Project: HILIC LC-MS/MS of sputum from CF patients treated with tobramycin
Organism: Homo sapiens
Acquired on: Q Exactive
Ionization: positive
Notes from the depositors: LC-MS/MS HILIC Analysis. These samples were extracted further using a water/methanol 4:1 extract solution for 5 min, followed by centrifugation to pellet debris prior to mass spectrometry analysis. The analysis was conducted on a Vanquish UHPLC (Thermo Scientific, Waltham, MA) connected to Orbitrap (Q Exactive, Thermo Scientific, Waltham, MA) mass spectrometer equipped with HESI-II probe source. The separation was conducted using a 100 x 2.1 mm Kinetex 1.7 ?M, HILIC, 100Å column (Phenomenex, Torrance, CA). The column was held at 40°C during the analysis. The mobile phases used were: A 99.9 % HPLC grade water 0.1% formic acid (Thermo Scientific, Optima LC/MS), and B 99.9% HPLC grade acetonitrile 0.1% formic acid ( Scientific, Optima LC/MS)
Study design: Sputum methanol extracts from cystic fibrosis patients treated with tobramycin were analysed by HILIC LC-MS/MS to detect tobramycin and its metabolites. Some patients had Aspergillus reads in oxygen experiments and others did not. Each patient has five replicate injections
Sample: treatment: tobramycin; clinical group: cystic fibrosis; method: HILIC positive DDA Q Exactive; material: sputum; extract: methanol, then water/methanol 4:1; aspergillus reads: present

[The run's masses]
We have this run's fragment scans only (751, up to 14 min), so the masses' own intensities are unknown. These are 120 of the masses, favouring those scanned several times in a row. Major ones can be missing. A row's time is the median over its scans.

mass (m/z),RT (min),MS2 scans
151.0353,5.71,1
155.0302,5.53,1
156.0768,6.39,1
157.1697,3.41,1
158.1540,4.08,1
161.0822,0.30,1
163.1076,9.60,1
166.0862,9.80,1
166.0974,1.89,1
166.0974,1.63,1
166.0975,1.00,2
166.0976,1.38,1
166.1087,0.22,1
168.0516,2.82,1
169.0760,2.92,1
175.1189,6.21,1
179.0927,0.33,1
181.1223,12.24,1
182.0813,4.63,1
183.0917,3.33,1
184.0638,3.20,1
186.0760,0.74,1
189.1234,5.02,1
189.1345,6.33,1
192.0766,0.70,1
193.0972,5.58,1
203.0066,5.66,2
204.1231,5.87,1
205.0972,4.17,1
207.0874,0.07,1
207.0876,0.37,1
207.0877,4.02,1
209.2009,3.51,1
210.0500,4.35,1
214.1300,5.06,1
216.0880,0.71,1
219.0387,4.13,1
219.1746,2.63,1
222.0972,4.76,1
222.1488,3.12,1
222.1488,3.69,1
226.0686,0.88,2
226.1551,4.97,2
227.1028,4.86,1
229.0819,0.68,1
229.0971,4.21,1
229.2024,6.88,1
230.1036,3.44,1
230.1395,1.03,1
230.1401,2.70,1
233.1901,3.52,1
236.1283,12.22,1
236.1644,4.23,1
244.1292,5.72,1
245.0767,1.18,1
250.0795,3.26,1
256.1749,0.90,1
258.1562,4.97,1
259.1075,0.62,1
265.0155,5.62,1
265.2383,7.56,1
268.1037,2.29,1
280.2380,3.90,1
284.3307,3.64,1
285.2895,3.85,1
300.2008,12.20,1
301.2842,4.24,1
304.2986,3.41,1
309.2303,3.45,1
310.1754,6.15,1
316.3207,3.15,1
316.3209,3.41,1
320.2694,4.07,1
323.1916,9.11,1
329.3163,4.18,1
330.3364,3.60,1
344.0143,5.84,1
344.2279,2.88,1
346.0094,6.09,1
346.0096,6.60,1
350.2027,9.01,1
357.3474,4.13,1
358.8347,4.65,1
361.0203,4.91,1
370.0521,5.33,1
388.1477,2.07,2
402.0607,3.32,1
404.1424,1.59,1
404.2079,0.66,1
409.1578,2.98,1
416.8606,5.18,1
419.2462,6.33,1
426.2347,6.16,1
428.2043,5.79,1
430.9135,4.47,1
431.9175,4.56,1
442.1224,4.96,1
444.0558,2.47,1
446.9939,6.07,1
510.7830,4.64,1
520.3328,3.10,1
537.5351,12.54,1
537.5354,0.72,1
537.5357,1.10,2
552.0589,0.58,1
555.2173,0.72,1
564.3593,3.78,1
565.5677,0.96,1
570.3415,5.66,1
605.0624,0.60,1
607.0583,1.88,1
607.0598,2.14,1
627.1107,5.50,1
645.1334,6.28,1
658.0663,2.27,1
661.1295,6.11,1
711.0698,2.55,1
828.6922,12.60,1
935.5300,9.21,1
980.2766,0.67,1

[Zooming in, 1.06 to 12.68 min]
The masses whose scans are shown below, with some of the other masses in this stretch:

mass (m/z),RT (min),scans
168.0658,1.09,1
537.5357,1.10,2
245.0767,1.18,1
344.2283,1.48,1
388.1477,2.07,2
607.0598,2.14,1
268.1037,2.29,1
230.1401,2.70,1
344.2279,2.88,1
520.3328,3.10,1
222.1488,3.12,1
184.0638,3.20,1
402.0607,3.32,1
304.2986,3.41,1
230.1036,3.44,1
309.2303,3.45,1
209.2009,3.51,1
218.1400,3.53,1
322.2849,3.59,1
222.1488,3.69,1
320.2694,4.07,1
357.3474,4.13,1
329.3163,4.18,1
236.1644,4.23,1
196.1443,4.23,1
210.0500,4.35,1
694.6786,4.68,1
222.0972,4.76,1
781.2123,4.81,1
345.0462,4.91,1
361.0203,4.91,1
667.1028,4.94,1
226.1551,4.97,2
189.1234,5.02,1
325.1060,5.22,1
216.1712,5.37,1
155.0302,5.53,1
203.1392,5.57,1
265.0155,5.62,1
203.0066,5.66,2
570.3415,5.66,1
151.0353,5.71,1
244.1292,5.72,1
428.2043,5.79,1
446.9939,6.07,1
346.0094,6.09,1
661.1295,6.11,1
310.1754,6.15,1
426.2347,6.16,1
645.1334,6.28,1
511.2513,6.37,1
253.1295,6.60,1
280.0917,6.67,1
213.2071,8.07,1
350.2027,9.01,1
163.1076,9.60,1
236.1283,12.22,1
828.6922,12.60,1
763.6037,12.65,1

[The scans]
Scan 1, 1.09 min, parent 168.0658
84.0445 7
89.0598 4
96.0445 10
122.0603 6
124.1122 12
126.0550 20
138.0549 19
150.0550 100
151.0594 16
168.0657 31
Likely formula C8H9NO3 ([M+H]+, ion C8H10NO3+).
Peak assignments:
- m/z 168.0657 C8H10NO3+ (precursor)
- m/z 150.0550 C8H8NO2+
- m/z 138.0549 C7H8NO2+
- m/z 126.0550 C6H8NO2+
- m/z 122.0603 C7H8NO+
- m/z 96.0445 C5H6NO+
- m/z 84.0445 C4H6NO+

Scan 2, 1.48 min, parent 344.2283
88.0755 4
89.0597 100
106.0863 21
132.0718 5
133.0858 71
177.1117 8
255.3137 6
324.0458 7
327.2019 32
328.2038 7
Composition C14H34NO8+; not identified further.
Peak assignments:
- m/z 327.2019 C14H31O8+
- m/z 177.1117 C8H17O4+
- m/z 133.0858 C6H13O3+
- m/z 89.0597 C4H9O2+

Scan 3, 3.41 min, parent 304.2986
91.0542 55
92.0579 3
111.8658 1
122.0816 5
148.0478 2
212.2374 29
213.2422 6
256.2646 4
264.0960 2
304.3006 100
Composition C21H38N+; not identified further. A better scan would help confirm this.
Peak assignments:
- m/z 304.3006 C21H38N+ (precursor)
- m/z 212.2374 C14H30N+
- m/z 91.0542 C7H7+

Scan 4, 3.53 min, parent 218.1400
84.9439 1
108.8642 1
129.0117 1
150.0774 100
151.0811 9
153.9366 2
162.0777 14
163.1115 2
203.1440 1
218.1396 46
Likely formula C11H15N5 ([M+H]+, ion C11H16N5+).
Possible structures for C11H15N5 [M+H]+ (probability):
- 0.26 9-methyl-N-(3-methylbut-2-enyl)purin-6-amine, CC(C)=CCNc1ncnc2c1ncn2C
- 0.11 N-methyl-N-(3-methylbut-2-enyl)-7H-purin-6-amine, CC(C)=CCN(C)c1ncnc2nc[nH]c12
- 0.08 CC(C)=CCNc1ncnc2c1cnn2C
- 0.07 7-methyl-N-(3-methylbut-2-enyl)purin-6-amine, CC(C)=CCNc1ncnc2ncn(C)c12
- 0.48 other
Peak assignments:
- m/z 218.1396 C11H16N5+ (precursor)
- m/z 162.0777 C7H8N5+
- m/z 150.0774 C6H8N5+

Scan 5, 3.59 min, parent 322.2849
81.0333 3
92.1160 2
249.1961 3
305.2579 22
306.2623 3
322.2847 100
Ion formula probably C19H36N3O+.
Peak assignments:
- m/z 322.2847 C19H36N3O+ (precursor)
- m/z 305.2579 C19H33N2O+
- m/z 249.1961 C15H25N2O+
- m/z 81.0333 C5H5O+

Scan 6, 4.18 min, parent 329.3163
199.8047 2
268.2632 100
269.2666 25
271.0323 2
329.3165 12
Composition C19H41N2O2+; not identified further.
Peak assignments:
- m/z 329.3165 C19H41N2O2+ (precursor)
- m/z 268.2632 C17H34NO+

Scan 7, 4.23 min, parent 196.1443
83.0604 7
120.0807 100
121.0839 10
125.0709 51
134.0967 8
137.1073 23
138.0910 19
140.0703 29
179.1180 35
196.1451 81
Ion formula probably C10H18N3O+.
Peak assignments:
- m/z 196.1451 C10H18N3O+ (precursor)
- m/z 179.1180 C10H15N2O+
- m/z 138.0910 C8H12NO+
- m/z 137.1073 C8H13N2+
- m/z 134.0967 C9H12N+
- m/z 125.0709 C6H9N2O+
- m/z 120.0807 C8H10N+
- m/z 83.0604 C4H7N2+

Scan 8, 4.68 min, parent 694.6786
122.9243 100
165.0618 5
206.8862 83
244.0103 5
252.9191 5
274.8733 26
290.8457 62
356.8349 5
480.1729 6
Likely inorganic or metal-containing ion.

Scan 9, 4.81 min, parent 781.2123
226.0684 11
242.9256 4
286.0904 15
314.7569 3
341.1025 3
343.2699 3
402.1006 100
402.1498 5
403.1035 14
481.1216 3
Composition C28H42N2NaO22+; not identified further. Class: Organooxygen compounds.
Peak assignments:
- m/z 402.1006 C14H21NNaO11+
- m/z 286.0904 C10H17NNaO7+
- m/z 226.0684 C8H13NNaO5+

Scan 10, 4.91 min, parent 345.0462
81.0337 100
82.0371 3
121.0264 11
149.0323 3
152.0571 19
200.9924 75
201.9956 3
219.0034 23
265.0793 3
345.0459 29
C10H15N2O8P, seen as [M+Na]+. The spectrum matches Thymidine 5'-monophosphate, Cc1cn(C2CC(O)C(COP(=O)(O)O)O2)c(=O)[nH]c1=O (MSI level 2).
Peak assignments:
- m/z 345.0459 C10H15N2NaO8P+ (precursor)
- m/z 265.0793 C10H14N2NaO5+
- m/z 200.9924 C5H7NaO5P+
- m/z 149.0323 C5H6N2NaO2+
- m/z 121.0264 C5H6NaO2+
- m/z 81.0337 C5H5O+

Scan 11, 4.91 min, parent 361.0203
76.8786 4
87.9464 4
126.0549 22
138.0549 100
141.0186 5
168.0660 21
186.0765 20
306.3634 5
Appears at about the same time as scan 10, and the two masses fit one molecule, C10H15N2O8P, as [M+Na]+ there and [M+K]+ here. Without that clue: Small ions: 141.0186 C6H5O4+, 138.0549 C7H8NO2+, 126.0549 C6H8NO2+.

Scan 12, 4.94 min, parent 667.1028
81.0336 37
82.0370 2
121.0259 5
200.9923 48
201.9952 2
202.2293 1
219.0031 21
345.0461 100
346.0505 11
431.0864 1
Appears at about the same time as scan 10, and the two masses fit one molecule, C10H15N2O8P, as [M+Na]+ there and [2M+Na]+ here. So this ion is probably C20H30N4NaO16P2+.
Peak assignments:
- m/z 200.9923 C5H7NaO5P+
- m/z 121.0259 C5H6NaO2+
- m/z 81.0336 C5H5O+

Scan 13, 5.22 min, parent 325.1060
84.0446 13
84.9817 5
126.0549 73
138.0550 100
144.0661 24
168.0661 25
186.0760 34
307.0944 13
Likely formula C11H20N2O7S ([M+H]+, ion C11H21N2O7S+).
Possible structures for C11H20N2O7S [M+H]+ (probability):
- 0.13 CC(=O)NC1C(NC(CS)C(=O)O)OC(CO)C(O)C1O
- 0.06 CC(=O)NC1C(SCC(N)C(=O)O)OC(CO)C(O)C1O
- 0.04 CC(=O)NC1C(O)OC(CO)C(O)C1OC(C)C(=O)NS (in silico)
- 0.77 other
Peak assignments:
- m/z 186.0760 C8H12NO4+
- m/z 168.0661 C8H10NO3+
- m/z 144.0661 C6H10NO3+
- m/z 138.0550 C7H8NO2+
- m/z 126.0549 C6H8NO2+
- m/z 84.0446 C4H6NO+

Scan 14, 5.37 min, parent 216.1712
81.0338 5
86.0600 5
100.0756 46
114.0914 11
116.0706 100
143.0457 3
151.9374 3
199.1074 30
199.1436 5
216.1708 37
Likely formula C10H21N3O2 ([M+H]+, ion C10H22N3O2+).
Possible structures for C10H21N3O2 [M+H]+ (probability):
- 0.14 CC(=O)NCCCCNCCCNC=O (in silico)
- 0.05 N-[3-(3-acetamidopropylamino)propyl]acetamide, CC(=O)NCCCNCCCNC(C)=O
- 0.81 other
Peak assignments:
- m/z 216.1708 C10H22N3O2+ (precursor)
- m/z 199.1436 C10H19N2O2+
- m/z 116.0706 C5H10NO2+
- m/z 114.0914 C6H12NO+
- m/z 100.0756 C5H10NO+
- m/z 86.0600 C4H8NO+
- m/z 81.0338 C5H5O+

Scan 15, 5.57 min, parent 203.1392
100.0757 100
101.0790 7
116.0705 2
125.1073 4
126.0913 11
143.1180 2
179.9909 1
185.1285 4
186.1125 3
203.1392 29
Composition C9H19N2O3+; not identified further. Class: Carboxylic acids and derivatives.
Peak assignments:
- m/z 203.1392 C9H19N2O3+ (precursor)
- m/z 126.0913 C7H12NO+
- m/z 125.1073 C7H13N2+
- m/z 100.0757 C5H10NO+

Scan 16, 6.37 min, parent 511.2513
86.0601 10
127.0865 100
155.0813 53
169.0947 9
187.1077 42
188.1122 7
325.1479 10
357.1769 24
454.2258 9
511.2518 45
Likely formula C22H34N6O8 ([M+H]+, ion C22H35N6O8+). Class: Polypeptides.
Possible structures for C22H34N6O8 [M+H]+ (probability):
- 0.44 CC(NC(=O)C1CCCN1C(=O)CNC(=O)C1CC(O)CN1C(=O)C1CCCN1C(=O)CN)C(=O)O
- 0.56 other
Peak assignments:
- m/z 511.2518 C22H35N6O8+ (precursor)
- m/z 357.1769 C15H25N4O6+
- m/z 187.1077 C8H15N2O3+
- m/z 155.0813 C7H11N2O2+
- m/z 127.0865 C6H11N2O+
- m/z 86.0601 C4H8NO+

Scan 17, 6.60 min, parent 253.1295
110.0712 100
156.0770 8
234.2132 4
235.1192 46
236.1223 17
Likely formula C11H16N4O3 ([M+H]+, ion C11H17N4O3+). Class: Carboxylic acids and derivatives.
Possible structures for C11H16N4O3 [M+H]+ (probability):
- 0.11 Histidylproline, NC(Cc1c[nH]cn1)C(=O)N1CCCC1C(=O)O
- 0.09 O=C(CCN1CC1)NC(Cc1cnc[nH]1)C(=O)O (in silico)
- 0.06 Pro-His, O=C(O)C(Cc1cnc[nH]1)NC(=O)C1CCCN1
- 0.74 other
Peak assignments:
- m/z 235.1192 C11H15N4O2+
- m/z 156.0770 C6H10N3O2+
- m/z 110.0712 C5H8N3+

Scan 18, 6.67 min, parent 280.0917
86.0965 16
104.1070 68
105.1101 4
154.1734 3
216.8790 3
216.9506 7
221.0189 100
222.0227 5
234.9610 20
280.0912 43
Best structure, with high confidence: Glycero-3-phosphocholine, C[N+](C)(C)CCOP(=O)([O-])OCC(O)CO (C8H20NO6P, [M+Na]+).
Possible structures for C8H20NO6P [M+Na]+ (probability):
- 0.96 Glycero-3-phosphocholine, C[N+](C)(C)CCOP(=O)([O-])OCC(O)CO
- 0.04 other
Peak assignments:
- m/z 280.0912 C8H20NNaO6P+ (precursor)
- m/z 221.0189 C5H11NaO6P+ (*CCOP(=O)([O-])OCC(O)CO)
- m/z 104.1070 C5H14NO+ choline
- m/z 86.0965 C5H12N+

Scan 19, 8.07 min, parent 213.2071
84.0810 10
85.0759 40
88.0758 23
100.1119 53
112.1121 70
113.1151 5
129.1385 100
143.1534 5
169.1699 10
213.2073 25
Likely formula C11H24N4 ([M+H]+, ion C11H25N4+).
Peak assignments:
- m/z 213.2073 C11H25N4+ (precursor)
- m/z 169.1699 C10H21N2+
- m/z 143.1534 C8H19N2+
- m/z 129.1385 C7H17N2+
- m/z 112.1121 C7H14N+
- m/z 100.1119 C6H14N+
- m/z 85.0759 C4H9N2+
- m/z 84.0810 C5H10N+

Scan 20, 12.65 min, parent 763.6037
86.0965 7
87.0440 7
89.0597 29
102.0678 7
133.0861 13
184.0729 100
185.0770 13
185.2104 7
Small ions: 133.0861 C6H13O3+, 89.0597 C4H9O2+, 87.0440 C4H7O2+, 86.0965 C5H12N+.

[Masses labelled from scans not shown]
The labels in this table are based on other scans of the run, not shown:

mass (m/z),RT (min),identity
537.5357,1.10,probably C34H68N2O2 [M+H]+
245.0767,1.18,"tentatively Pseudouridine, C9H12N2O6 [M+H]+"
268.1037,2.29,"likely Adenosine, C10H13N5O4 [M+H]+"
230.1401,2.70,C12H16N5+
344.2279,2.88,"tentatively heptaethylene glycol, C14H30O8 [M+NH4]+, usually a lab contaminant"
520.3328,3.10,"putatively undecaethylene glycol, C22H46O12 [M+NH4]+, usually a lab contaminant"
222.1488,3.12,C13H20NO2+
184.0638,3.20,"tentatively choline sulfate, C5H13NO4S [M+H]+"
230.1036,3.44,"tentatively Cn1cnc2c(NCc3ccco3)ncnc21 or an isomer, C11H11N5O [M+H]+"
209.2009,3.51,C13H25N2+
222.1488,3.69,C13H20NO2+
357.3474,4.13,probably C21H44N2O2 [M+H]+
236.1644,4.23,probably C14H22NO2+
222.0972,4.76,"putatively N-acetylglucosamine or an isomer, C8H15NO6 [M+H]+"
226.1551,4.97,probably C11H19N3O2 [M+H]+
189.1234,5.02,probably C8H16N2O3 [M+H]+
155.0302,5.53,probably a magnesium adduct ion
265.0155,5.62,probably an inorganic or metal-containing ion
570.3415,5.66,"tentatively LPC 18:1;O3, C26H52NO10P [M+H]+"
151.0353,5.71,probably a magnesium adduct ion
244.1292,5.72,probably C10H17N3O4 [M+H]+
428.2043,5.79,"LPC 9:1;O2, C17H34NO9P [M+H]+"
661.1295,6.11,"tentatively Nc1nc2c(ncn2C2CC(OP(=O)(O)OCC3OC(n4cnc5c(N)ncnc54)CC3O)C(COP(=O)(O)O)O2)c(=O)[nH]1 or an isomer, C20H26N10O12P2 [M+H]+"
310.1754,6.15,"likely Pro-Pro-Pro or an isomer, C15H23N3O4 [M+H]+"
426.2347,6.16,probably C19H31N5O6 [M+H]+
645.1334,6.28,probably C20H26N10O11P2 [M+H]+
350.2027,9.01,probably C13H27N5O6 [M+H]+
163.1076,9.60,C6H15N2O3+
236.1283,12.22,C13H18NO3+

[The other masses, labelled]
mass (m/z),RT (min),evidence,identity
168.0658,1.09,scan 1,probably C8H9NO3 [M+H]+
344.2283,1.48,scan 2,C14H34NO8+
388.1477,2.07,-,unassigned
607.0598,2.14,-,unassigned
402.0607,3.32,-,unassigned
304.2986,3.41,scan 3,probably C21H38N+
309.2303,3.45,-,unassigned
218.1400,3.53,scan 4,probably C11H15N5 [M+H]+
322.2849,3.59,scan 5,tentatively C19H36N3O+
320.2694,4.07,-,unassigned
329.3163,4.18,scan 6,C19H41N2O2+
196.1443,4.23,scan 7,tentatively C10H18N3O+
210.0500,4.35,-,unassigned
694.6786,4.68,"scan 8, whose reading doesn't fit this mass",unassigned
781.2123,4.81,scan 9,C28H42N2NaO22+
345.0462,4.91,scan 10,"putatively Thymidine 5'-monophosphate, C10H15N2O8P [M+Na]+"
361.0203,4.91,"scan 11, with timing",probably [M+K]+ of the molecule that gives 345.0462 (putatively Thymidine 5'-monophosphate)
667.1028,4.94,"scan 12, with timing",probably [2M+Na]+ of the molecule that gives 345.0462 (putatively Thymidine 5'-monophosphate)
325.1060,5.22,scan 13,probably C11H20N2O7S [M+H]+
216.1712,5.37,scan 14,probably C10H21N3O2 [M+H]+
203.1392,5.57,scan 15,C9H19N2O3+
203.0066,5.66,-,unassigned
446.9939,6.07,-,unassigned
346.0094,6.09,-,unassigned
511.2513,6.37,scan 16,probably C22H34N6O8 [M+H]+
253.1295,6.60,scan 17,probably C11H16N4O3 [M+H]+
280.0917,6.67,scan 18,"Glycero-3-phosphocholine, C8H20NO6P [M+Na]+"
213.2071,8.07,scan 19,probably C11H24N4 [M+H]+
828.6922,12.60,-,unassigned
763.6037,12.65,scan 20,unassigned

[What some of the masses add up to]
- At 4.91 min, 3 masses probably come from one molecule, putatively Thymidine 5'-monophosphate (C10H15N2O8P): 345.0462 [M+Na]+, 361.0203 [M+K]+ and 667.1028 [2M+Na]+.